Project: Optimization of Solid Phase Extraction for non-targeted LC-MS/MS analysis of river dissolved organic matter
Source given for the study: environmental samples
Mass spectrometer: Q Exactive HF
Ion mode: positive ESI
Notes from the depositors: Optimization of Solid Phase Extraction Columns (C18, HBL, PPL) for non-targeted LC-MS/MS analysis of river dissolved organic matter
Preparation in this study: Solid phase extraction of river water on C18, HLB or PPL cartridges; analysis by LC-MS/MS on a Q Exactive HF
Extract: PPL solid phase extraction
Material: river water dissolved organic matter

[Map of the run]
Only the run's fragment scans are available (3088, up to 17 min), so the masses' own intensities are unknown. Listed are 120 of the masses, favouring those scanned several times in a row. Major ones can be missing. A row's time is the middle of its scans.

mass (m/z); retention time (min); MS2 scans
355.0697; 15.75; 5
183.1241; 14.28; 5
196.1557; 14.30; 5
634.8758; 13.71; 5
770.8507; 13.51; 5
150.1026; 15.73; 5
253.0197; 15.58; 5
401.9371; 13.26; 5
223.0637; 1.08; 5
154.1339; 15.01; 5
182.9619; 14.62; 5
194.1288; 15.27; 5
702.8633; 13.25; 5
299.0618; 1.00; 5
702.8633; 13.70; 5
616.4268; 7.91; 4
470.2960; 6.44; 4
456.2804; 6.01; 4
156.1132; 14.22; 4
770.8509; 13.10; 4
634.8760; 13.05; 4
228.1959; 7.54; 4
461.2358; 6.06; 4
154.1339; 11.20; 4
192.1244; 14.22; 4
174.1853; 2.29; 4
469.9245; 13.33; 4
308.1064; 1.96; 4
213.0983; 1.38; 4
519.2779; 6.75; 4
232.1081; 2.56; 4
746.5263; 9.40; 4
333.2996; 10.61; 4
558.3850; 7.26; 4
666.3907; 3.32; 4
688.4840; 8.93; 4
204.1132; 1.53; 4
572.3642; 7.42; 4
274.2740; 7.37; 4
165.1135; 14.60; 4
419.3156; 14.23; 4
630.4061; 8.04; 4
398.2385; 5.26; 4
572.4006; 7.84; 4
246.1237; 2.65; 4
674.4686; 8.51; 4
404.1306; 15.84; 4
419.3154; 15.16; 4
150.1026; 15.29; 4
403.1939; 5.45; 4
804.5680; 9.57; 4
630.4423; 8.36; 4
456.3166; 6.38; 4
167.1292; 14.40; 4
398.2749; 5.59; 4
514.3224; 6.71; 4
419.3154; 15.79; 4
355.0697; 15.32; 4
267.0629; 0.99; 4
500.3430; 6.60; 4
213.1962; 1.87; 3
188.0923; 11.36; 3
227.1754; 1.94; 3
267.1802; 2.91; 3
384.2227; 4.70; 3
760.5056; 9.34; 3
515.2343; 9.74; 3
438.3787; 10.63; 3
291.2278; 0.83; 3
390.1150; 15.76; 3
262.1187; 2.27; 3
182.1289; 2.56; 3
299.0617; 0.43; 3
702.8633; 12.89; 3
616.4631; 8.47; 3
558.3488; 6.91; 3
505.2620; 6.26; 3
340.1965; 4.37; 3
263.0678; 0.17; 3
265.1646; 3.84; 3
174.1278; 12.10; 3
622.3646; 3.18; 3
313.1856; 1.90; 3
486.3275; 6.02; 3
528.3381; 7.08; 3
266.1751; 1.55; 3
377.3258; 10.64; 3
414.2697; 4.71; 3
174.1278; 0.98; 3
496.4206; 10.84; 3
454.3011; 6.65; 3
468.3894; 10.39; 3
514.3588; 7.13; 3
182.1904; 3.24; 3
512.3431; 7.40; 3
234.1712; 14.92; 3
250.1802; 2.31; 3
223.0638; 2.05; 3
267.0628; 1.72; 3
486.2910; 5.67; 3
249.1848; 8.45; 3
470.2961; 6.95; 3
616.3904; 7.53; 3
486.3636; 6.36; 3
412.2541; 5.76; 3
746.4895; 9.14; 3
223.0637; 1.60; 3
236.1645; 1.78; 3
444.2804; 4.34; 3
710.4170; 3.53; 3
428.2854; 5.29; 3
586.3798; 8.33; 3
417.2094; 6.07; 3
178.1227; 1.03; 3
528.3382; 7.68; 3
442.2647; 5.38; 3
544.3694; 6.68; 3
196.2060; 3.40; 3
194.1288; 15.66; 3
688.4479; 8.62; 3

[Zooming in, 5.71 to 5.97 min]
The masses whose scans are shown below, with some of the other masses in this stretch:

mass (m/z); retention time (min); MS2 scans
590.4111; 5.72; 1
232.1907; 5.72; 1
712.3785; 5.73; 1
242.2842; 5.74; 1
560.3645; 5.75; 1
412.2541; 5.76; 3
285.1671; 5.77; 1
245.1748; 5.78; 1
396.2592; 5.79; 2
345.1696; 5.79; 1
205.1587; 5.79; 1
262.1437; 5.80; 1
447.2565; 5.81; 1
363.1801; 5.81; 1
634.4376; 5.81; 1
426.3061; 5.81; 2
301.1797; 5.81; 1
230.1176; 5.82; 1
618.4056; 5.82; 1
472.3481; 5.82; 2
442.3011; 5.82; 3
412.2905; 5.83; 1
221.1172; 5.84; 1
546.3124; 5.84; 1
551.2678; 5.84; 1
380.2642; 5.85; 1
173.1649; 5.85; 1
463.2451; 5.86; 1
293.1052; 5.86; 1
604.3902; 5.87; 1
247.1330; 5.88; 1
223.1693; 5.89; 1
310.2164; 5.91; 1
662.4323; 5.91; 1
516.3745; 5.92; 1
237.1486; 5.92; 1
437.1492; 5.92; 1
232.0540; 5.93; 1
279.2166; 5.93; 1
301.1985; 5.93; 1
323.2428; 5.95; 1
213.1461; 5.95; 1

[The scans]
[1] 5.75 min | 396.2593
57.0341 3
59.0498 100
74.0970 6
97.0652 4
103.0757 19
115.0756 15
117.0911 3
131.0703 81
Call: C18H38NO8+; most likely C18H34O8 as [M+NH4]+. No structure assigned. Confidence 0.93.
Peak formulas, by exact mass: 59.0498 C3H7O+ | 103.0757 C5H11O2+ | 115.0756 C6H11O2+ | 131.0703 C6H11O3+

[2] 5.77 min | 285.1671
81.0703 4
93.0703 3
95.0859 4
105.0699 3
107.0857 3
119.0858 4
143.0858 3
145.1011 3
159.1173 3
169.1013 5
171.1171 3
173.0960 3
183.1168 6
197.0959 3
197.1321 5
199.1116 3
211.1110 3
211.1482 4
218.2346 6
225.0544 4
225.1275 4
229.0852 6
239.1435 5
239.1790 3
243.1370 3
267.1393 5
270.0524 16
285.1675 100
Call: By mass alone: 171.1171 C13H15+, 169.1013 C13H13+, 159.1173 C12H15+, 145.1011 C11H13+, 143.0858 C11H11+, 119.0858 C9H11+, 107.0857 C8H11+, 105.0699 C8H9+, 95.0859 C7H11+, 93.0703 C7H9+, 81.0703 C6H9+.

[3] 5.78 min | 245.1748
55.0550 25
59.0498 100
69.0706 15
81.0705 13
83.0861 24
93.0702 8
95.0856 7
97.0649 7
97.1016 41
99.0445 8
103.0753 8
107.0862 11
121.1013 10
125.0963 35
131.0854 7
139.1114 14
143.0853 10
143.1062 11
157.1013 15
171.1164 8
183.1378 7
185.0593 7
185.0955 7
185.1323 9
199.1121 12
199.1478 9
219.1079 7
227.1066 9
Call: Composition C13H25O4+; not identified further. Confidence 1.00.
Peak formulas, by exact mass: 55.0550 C4H7+ | 59.0498 C3H7O+ | 69.0706 C5H9+ | 81.0705 C6H9+ | 83.0861 C6H11+ | 93.0702 C7H9+ | 95.0856 C7H11+ | 97.0649 C6H9O+ | 97.1016 C7H13+ | 99.0445 C5H7O2+ | 103.0753 C5H11O2+ | 107.0862 C8H11+ | 121.1013 C9H13+ | 125.0963 C8H13O+ | 131.0854 C10H11+ | 139.1114 C9H15O+ | 143.0853 C11H11+ | 143.1062 C8H15O2+ | 157.1013 C12H13+ | 183.1378 C11H19O2+ loss of C2H6O2

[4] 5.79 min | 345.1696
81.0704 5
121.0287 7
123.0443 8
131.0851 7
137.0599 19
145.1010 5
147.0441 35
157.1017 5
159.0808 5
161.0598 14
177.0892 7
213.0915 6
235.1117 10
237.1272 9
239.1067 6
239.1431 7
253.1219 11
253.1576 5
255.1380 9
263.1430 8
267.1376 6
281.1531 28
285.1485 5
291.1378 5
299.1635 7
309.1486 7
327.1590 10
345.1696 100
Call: Composition C20H25O5+; not identified further. Confidence 1.00.
Peak formulas, by exact mass: 81.0704 C6H9+ | 121.0287 C7H5O2+ | 123.0443 C7H7O2+ | 131.0851 C10H11+ | 137.0599 C8H9O2+ | 145.1010 C11H13+ | 147.0441 C9H7O2+ | 157.1017 C12H13+ | 159.0808 C11H11O+ | 161.0598 C10H9O2+ | 213.0915 C14H13O2+ | 235.1117 C17H15O+ | 237.1272 C17H17O+ | 239.1067 C16H15O2+ | 239.1431 C17H19O+ | 253.1219 C17H17O2+ loss of C3H8O3 | 255.1380 C17H19O2+ loss of C3H6O3 | 263.1430 C19H19O+ | 267.1376 C18H19O2+ loss of C2H6O3 | 281.1531 C19H21O2+ loss of CH2O2 + H2O | 285.1485 C18H21O3+ loss of C2H4O2 | 291.1378 C20H19O2+ loss of 3 H2O | 309.1486 C20H21O3+ loss of 2 H2O | 327.1590 C20H23O4+ loss of H2O | 345.1696 precursor

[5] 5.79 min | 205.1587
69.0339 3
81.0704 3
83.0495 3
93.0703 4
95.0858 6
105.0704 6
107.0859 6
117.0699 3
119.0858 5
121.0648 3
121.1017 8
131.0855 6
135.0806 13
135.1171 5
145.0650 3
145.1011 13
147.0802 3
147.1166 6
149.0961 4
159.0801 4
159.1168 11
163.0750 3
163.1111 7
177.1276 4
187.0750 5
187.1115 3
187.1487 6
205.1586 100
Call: Composition C14H21O+; not identified further. Confidence 1.00.
Peak formulas, by exact mass: 69.0339 C4H5O+ | 81.0704 C6H9+ | 83.0495 C5H7O+ | 93.0703 C7H9+ | 95.0858 C7H11+ | 105.0704 C8H9+ | 107.0859 C8H11+ loss of C6H10O | 117.0699 C9H9+ loss of C5H12O | 119.0858 C9H11+ loss of C5H10O | 121.0648 C8H9O+ loss of C6H12 | 121.1017 C9H13+ loss of C5H8O | 131.0855 C10H11+ loss of C4H10O | 135.0806 C9H11O+ loss of C5H10 | 135.1171 C10H15+ loss of C4H6O | 145.1011 C11H13+ loss of C3H8O | 147.0802 C10H11O+ loss of C4H10 | 147.1166 C11H15+ loss of C3H6O | 149.0961 C10H13O+ loss of C4H8 | 159.1168 C12H15+ loss of C2H6O | 163.1111 C11H15O+ loss of C3H6 | 177.1276 C12H17O+ loss of C2H4 | 187.1487 C14H19+ loss of H2O | 205.1586 precursor

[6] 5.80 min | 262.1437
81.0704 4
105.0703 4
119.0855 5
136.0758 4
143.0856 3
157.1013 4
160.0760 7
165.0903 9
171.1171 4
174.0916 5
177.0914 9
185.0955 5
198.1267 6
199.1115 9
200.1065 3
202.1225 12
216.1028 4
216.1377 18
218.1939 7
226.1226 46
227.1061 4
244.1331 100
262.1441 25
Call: C15H20NO3+; most likely C15H19NO3 as [M+H]+. No structure assigned. Confidence 0.85.
Peak formulas, by exact mass: 119.0855 C9H11+ | 160.0760 C10H10NO+ | 165.0903 C10H13O2+ loss of C5H7NO | 171.1171 C13H15+ loss of C2H5NO3 | 174.0916 C11H12NO+ loss of C4H8O2 | 177.0914 C11H13O2+ loss of C4H7NO | 185.0955 C13H13O+ loss of C2H7NO2 | 199.1115 C14H15O+ loss of CH5NO2 | 202.1225 C13H16NO+ loss of C2H4O2 | 216.1377 C14H18NO+ loss of CH2O2 | 226.1226 C15H16NO+ loss of 2 H2O | 244.1331 C15H18NO2+ loss of H2O | 262.1441 precursor

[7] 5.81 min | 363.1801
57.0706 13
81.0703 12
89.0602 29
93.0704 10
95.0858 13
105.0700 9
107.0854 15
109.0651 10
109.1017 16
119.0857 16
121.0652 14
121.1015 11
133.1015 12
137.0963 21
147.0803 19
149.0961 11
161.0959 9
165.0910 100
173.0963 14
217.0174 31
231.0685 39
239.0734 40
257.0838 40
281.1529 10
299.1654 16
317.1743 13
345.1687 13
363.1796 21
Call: C20H27O6+; most likely C20H26O6 as [M+H]+. No structure assigned. Confidence 0.94. Class: Prenol lipids.
Peak formulas, by exact mass: 57.0706 C4H9+ | 81.0703 C6H9+ | 89.0602 C4H9O2+ | 93.0704 C7H9+ | 95.0858 C7H11+ | 105.0700 C8H9+ | 107.0854 C8H11+ | 109.0651 C7H9O+ | 109.1017 C8H13+ | 119.0857 C9H11+ | 121.0652 C8H9O+ | 121.1015 C9H13+ | 133.1015 C10H13+ | 137.0963 C9H13O+ | 147.0803 C10H11O+ | 149.0961 C10H13O+ | 161.0959 C11H13O+ | 165.0910 C10H13O2+ | 173.0963 C12H13O+ | 299.1654 C19H23O3+ loss of CH2O2 + H2O | 317.1743 C19H25O4+ loss of CH2O2 | 363.1796 precursor

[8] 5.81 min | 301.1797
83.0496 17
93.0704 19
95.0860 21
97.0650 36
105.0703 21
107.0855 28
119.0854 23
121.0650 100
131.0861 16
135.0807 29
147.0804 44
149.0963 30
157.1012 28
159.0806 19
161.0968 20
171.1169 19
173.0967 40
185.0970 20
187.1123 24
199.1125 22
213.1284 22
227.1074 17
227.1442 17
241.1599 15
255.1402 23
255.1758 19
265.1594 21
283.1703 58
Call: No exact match. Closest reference: 11-Ketotestosterone, CC12CCC(=O)C=C1CCC1C2C(=O)CC2(C)C(O)CCC12 ([M+H]+ 303.1955), shifted by -2.0157 (-H2). So [M+H]+ of C19H24O3. The scaffold is a hypothesis.
Peak formulas, by exact mass: 83.0496 C5H7O+ | 93.0704 C7H9+ | 95.0860 C7H11+ | 97.0650 C6H9O+ | 105.0703 C8H9+ | 107.0855 C8H11+ | 119.0854 C9H11+ | 121.0650 C8H9O+ | 131.0861 C10H11+ | 135.0807 C9H11O+ | 147.0804 C10H11O+ | 149.0963 C10H13O+ | 157.1012 C12H13+ | 159.0806 C11H11O+ | 161.0968 C11H13O+ | 171.1169 C13H15+ | 173.0967 C12H13O+ | 187.1123 C13H15O+ | 199.1125 C14H15O+ | 227.1442 C16H19O+ loss of C3H6O2 | 241.1599 C17H21O+ loss of C2H4O2

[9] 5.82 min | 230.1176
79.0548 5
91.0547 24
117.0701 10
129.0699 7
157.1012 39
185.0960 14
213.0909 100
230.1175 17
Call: Composition C14H16NO2+; not identified further. Confidence 0.99.
Peak formulas, by exact mass: 79.0548 C6H7+ | 91.0547 C7H7+ | 117.0701 C9H9+ | 129.0699 C10H9+ | 157.1012 C12H13+ loss of C2H3NO2 | 185.0960 C13H13O+ loss of CH3NO | 213.0909 C14H13O2+ loss of NH3 | 230.1175 precursor

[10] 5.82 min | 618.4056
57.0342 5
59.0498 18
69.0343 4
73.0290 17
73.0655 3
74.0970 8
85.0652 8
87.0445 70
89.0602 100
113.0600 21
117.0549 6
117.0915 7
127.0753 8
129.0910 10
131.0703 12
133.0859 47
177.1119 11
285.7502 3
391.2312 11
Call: C28H60NO13+; most likely C28H56O13 as [M+NH4]+. No structure assigned. Confidence 0.94.
Peak formulas, by exact mass: 57.0342 C3H5O+ | 59.0498 C3H7O+ | 69.0343 C4H5O+ | 73.0290 C3H5O2+ | 85.0652 C5H9O+ | 87.0445 C4H7O2+ | 89.0602 C4H9O2+ | 113.0600 C6H9O2+ | 117.0549 C5H9O3+ | 117.0915 C6H13O2+ | 127.0753 C7H11O2+ | 129.0910 C7H13O2+ | 131.0703 C6H11O3+ | 133.0859 C6H13O3+ | 177.1119 C8H17O4+

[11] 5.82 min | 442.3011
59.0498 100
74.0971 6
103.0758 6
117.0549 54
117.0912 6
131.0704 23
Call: C20H44NO9+; most likely C20H40O9 as [M+NH4]+. No structure assigned. Confidence 0.96.
Peak formulas, by exact mass: 59.0498 C3H7O+ | 103.0758 C5H11O2+ | 117.0549 C5H9O3+ | 117.0912 C6H13O2+ | 131.0704 C6H11O3+

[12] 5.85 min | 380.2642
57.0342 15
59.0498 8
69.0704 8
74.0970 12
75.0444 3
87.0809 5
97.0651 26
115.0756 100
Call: C18H38NO7+; most likely C18H34O7 as [M+NH4]+. No structure assigned. Confidence 0.96. Class: Organooxygen compounds.
Peak formulas, by exact mass: 57.0342 C3H5O+ | 59.0498 C3H7O+ | 69.0704 C5H9+ | 87.0809 C5H11O+ | 97.0651 C6H9O+ | 115.0756 C6H11O2+

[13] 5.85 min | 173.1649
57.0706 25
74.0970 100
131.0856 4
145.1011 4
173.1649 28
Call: C9H21N2O+; most likely C9H20N2O as [M+H]+. No structure assigned. Confidence 0.98. Class: Organic carbonic acids and derivatives.
Possible structures for C9H20N2O [M+H]+ (probability): N,N'-Dibutylurea, CCCCNC(=O)NCCCC 27% | none of these 73%
Peak formulas, by exact mass: 57.0706 C4H9+ | 74.0970 C4H12N+ loss of C5H9NO | 173.1649 precursor

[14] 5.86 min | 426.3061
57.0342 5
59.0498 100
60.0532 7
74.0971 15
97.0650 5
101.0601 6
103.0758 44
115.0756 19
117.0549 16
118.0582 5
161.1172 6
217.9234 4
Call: C20H44NO8+; most likely C20H40O8 as [M+NH4]+. No structure assigned. Confidence 0.82.
Peak formulas, by exact mass: 57.0342 C3H5O+ | 59.0498 C3H7O+ | 97.0650 C6H9O+ | 101.0601 C5H9O2+ | 103.0758 C5H11O2+ | 115.0756 C6H11O2+ | 117.0549 C5H9O3+ | 161.1172 C8H17O3+

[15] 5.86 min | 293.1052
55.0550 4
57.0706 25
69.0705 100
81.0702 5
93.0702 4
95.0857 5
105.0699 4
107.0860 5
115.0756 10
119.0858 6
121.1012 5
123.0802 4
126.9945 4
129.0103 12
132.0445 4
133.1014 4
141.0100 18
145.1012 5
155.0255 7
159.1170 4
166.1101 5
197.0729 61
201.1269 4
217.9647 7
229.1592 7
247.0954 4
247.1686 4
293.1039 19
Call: [M+H]+ of C15H17ClN2O2: Climbazole, CC(C)(C)C(=O)C(Oc1ccc(Cl)cc1)n1ccnc1, or an isomer much like it. Confidence 1.00.
Possible structures for C15H17ClN2O2 [M+H]+ (probability): Climbazole, CC(C)(C)C(=O)C(Oc1ccc(Cl)cc1)n1ccnc1 33% | none of these 67%
Peak formulas, by exact mass: 55.0550 C4H7+ | 57.0706 C4H9+ | 69.0705 C5H9+ | 81.0702 C6H9+ | 93.0702 C7H9+ | 95.0857 C7H11+ | 107.0860 C8H11+ | 115.0756 C6H11O2+ | 119.0858 C9H11+ | 121.1012 C9H13+ | 123.0802 C8H11O+ | 129.0103 C6H6ClO+ | 133.1014 C10H13+ | 141.0100 C7H6ClO+ | 145.1012 C11H13+ | 155.0255 C8H8ClO+ | 159.1170 C12H15+ | 197.0729 C11H14ClO+ loss of C4H4N2O | 201.1269 C14H17O+ loss of CHClN2O | 293.1039 precursor

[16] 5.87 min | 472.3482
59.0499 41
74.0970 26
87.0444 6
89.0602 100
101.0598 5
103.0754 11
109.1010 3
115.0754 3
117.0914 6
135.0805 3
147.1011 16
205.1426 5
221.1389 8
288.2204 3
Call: Tentative composition C22H50NO9+. Confidence 0.76. Class: Organooxygen compounds.
Peak formulas, by exact mass: 59.0499 C3H7O+ | 87.0444 C4H7O2+ | 89.0602 C4H9O2+ | 101.0598 C5H9O2+ | 103.0754 C5H11O2+ | 117.0914 C6H13O2+ | 147.1011 C7H15O3+ | 221.1389 C10H21O5+

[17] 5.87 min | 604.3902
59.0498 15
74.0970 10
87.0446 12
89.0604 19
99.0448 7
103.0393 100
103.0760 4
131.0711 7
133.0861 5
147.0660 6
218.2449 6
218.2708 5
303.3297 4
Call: C27H58NO13+; most likely C27H54O13 as [M+NH4]+. No structure assigned. Confidence 0.98.
Possible structures for C27H54O13 [M+NH4]+ (probability): COCCOCCOCCOCCOCCOCCOCCOCCOCCOCCOCC(=O)OC(C)(C)C 48% | CCCCCOCCOCCOCCOCCOCCOCCOCCOCCOCCOCCOCC(=O)O 13% | CCC(C)COCCOCCOCCOCCOCCOCCOCCOCCOCCOCCOCC(=O)O 7% | CCCCOCCOCCOCCOCCOCCOCCOCCOCCOCCOCCOCC(=O)OC 3% | none of these 29%
Peak formulas, by exact mass: 59.0498 C3H7O+ | 87.0446 C4H7O2+ | 89.0604 C4H9O2+ | 99.0448 C5H7O2+ | 103.0393 C4H7O3+ | 131.0711 C6H11O3+ | 133.0861 C6H13O3+ | 147.0660 C6H11O4+

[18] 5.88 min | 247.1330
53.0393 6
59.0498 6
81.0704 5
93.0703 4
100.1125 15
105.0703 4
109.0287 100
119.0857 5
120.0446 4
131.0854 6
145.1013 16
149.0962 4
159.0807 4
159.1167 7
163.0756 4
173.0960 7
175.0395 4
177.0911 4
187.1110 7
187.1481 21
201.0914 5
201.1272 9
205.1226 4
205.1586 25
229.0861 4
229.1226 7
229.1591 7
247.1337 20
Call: Composition C15H19O3+; not identified further. Confidence 1.00.
Peak formulas, by exact mass: 53.0393 C4H5+ | 59.0498 C3H7O+ | 81.0704 C6H9+ | 93.0703 C7H9+ | 105.0703 C8H9+ | 109.0287 C6H5O2+ | 119.0857 C9H11+ | 131.0854 C10H11+ | 145.1013 C11H13+ | 149.0962 C10H13O+ loss of C5H6O2 | 159.0807 C11H11O+ loss of C4H8O2 | 159.1167 C12H15+ loss of C3H4O3 | 163.0756 C10H11O2+ loss of C5H8O | 173.0960 C12H13O+ loss of C3H6O2 | 175.0395 C10H7O3+ loss of C5H12 | 177.0911 C11H13O2+ loss of C4H6O | 201.0914 C13H13O2+ loss of C2H6O | 201.1272 C14H17O+ loss of CH2O2 | 229.1226 C15H17O2+ loss of H2O | 247.1337 precursor

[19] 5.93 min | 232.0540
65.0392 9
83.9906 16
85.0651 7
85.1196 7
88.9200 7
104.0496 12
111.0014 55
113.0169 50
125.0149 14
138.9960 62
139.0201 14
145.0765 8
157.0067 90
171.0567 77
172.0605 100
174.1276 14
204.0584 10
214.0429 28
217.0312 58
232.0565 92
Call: Precursor loses H2O to 214.0429, CO to 204.0584. By mass alone: 145.0765 C9H9N2+, 104.0496 C7H6N+.

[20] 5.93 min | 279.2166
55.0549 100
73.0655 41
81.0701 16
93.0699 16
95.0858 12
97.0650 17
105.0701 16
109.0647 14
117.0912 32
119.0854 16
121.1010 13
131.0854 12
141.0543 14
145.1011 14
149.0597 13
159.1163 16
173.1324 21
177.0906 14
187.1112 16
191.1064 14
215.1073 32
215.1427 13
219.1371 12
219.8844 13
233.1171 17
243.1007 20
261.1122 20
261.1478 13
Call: Tentative composition C14H31O5+. Confidence 0.63.
Peak formulas, by exact mass: 55.0549 C4H7+ | 73.0655 C4H9O+ | 81.0701 C6H9+ | 93.0699 C7H9+ | 95.0858 C7H11+ | 97.0650 C6H9O+ | 105.0701 C8H9+ | 109.0647 C7H9O+ | 117.0912 C6H13O2+ | 119.0854 C9H11+ | 121.1010 C9H13+ | 131.0854 C10H11+ | 145.1011 C11H13+

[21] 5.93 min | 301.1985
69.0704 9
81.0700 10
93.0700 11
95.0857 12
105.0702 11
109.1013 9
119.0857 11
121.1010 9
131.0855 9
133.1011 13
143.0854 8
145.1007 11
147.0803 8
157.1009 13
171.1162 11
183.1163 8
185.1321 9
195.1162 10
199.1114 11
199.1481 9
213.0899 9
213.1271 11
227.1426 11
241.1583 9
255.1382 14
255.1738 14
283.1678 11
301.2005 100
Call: Composition C14H30NaO5+; not identified further. This ion alone may not settle the call.

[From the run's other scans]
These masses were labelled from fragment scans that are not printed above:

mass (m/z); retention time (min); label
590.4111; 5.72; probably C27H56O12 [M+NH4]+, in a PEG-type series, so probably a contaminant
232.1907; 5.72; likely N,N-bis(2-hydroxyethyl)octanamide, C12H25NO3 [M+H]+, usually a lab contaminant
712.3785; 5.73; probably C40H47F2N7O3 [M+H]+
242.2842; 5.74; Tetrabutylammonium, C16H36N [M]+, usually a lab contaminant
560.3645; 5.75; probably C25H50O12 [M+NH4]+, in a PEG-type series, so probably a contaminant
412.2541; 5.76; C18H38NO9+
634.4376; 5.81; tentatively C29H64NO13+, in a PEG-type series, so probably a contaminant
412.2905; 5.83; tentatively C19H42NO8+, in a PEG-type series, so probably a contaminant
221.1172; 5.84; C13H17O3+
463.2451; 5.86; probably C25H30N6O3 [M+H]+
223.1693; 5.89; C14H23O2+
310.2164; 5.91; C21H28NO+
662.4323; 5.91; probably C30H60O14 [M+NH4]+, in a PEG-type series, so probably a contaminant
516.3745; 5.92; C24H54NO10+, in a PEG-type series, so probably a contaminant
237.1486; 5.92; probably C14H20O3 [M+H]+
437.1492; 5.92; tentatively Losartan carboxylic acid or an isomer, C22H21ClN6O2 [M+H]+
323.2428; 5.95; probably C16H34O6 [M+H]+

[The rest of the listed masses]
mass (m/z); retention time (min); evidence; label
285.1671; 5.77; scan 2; no label
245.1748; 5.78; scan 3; C13H25O4+
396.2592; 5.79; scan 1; probably C18H34O8 [M+NH4]+
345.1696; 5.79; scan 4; C20H25O5+
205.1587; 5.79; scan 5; C14H21O+
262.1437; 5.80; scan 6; probably C15H19NO3 [M+H]+
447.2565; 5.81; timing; probably [M+Na]+ of the molecule that gives 442.3011 (C20H40O9), in a PEG-type series, so probably a contaminant
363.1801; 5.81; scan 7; probably C20H26O6 [M+H]+
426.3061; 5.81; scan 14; probably C20H40O8 [M+NH4]+
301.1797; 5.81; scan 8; probably C19H24O3 [M+H]+
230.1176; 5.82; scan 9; C14H16NO2+
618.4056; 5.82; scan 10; probably C28H56O13 [M+NH4]+, in a PEG-type series, so probably a contaminant
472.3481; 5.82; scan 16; tentatively C22H50NO9+, in a PEG-type series, so probably a contaminant
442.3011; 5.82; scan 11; probably C20H40O9 [M+NH4]+, in a PEG-type series, so probably a contaminant
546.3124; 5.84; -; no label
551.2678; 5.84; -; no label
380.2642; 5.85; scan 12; probably C18H34O7 [M+NH4]+
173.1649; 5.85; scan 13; probably C9H20N2O [M+H]+
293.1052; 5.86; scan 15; Climbazole or an isomer, C15H17ClN2O2 [M+H]+
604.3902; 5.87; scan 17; probably C27H54O13 [M+NH4]+, in a PEG-type series, so probably a contaminant
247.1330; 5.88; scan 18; C15H19O3+
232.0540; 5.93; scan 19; no label
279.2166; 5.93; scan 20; tentatively C14H31O5+
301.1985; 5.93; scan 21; probably C14H30NaO5+
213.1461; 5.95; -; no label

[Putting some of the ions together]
- At 5.82 min, 2 masses probably come from one molecule, C20H40O9, in a PEG-type series, so probably a contaminant: 442.3011 [M+NH4]+ and 447.2565 [M+Na]+.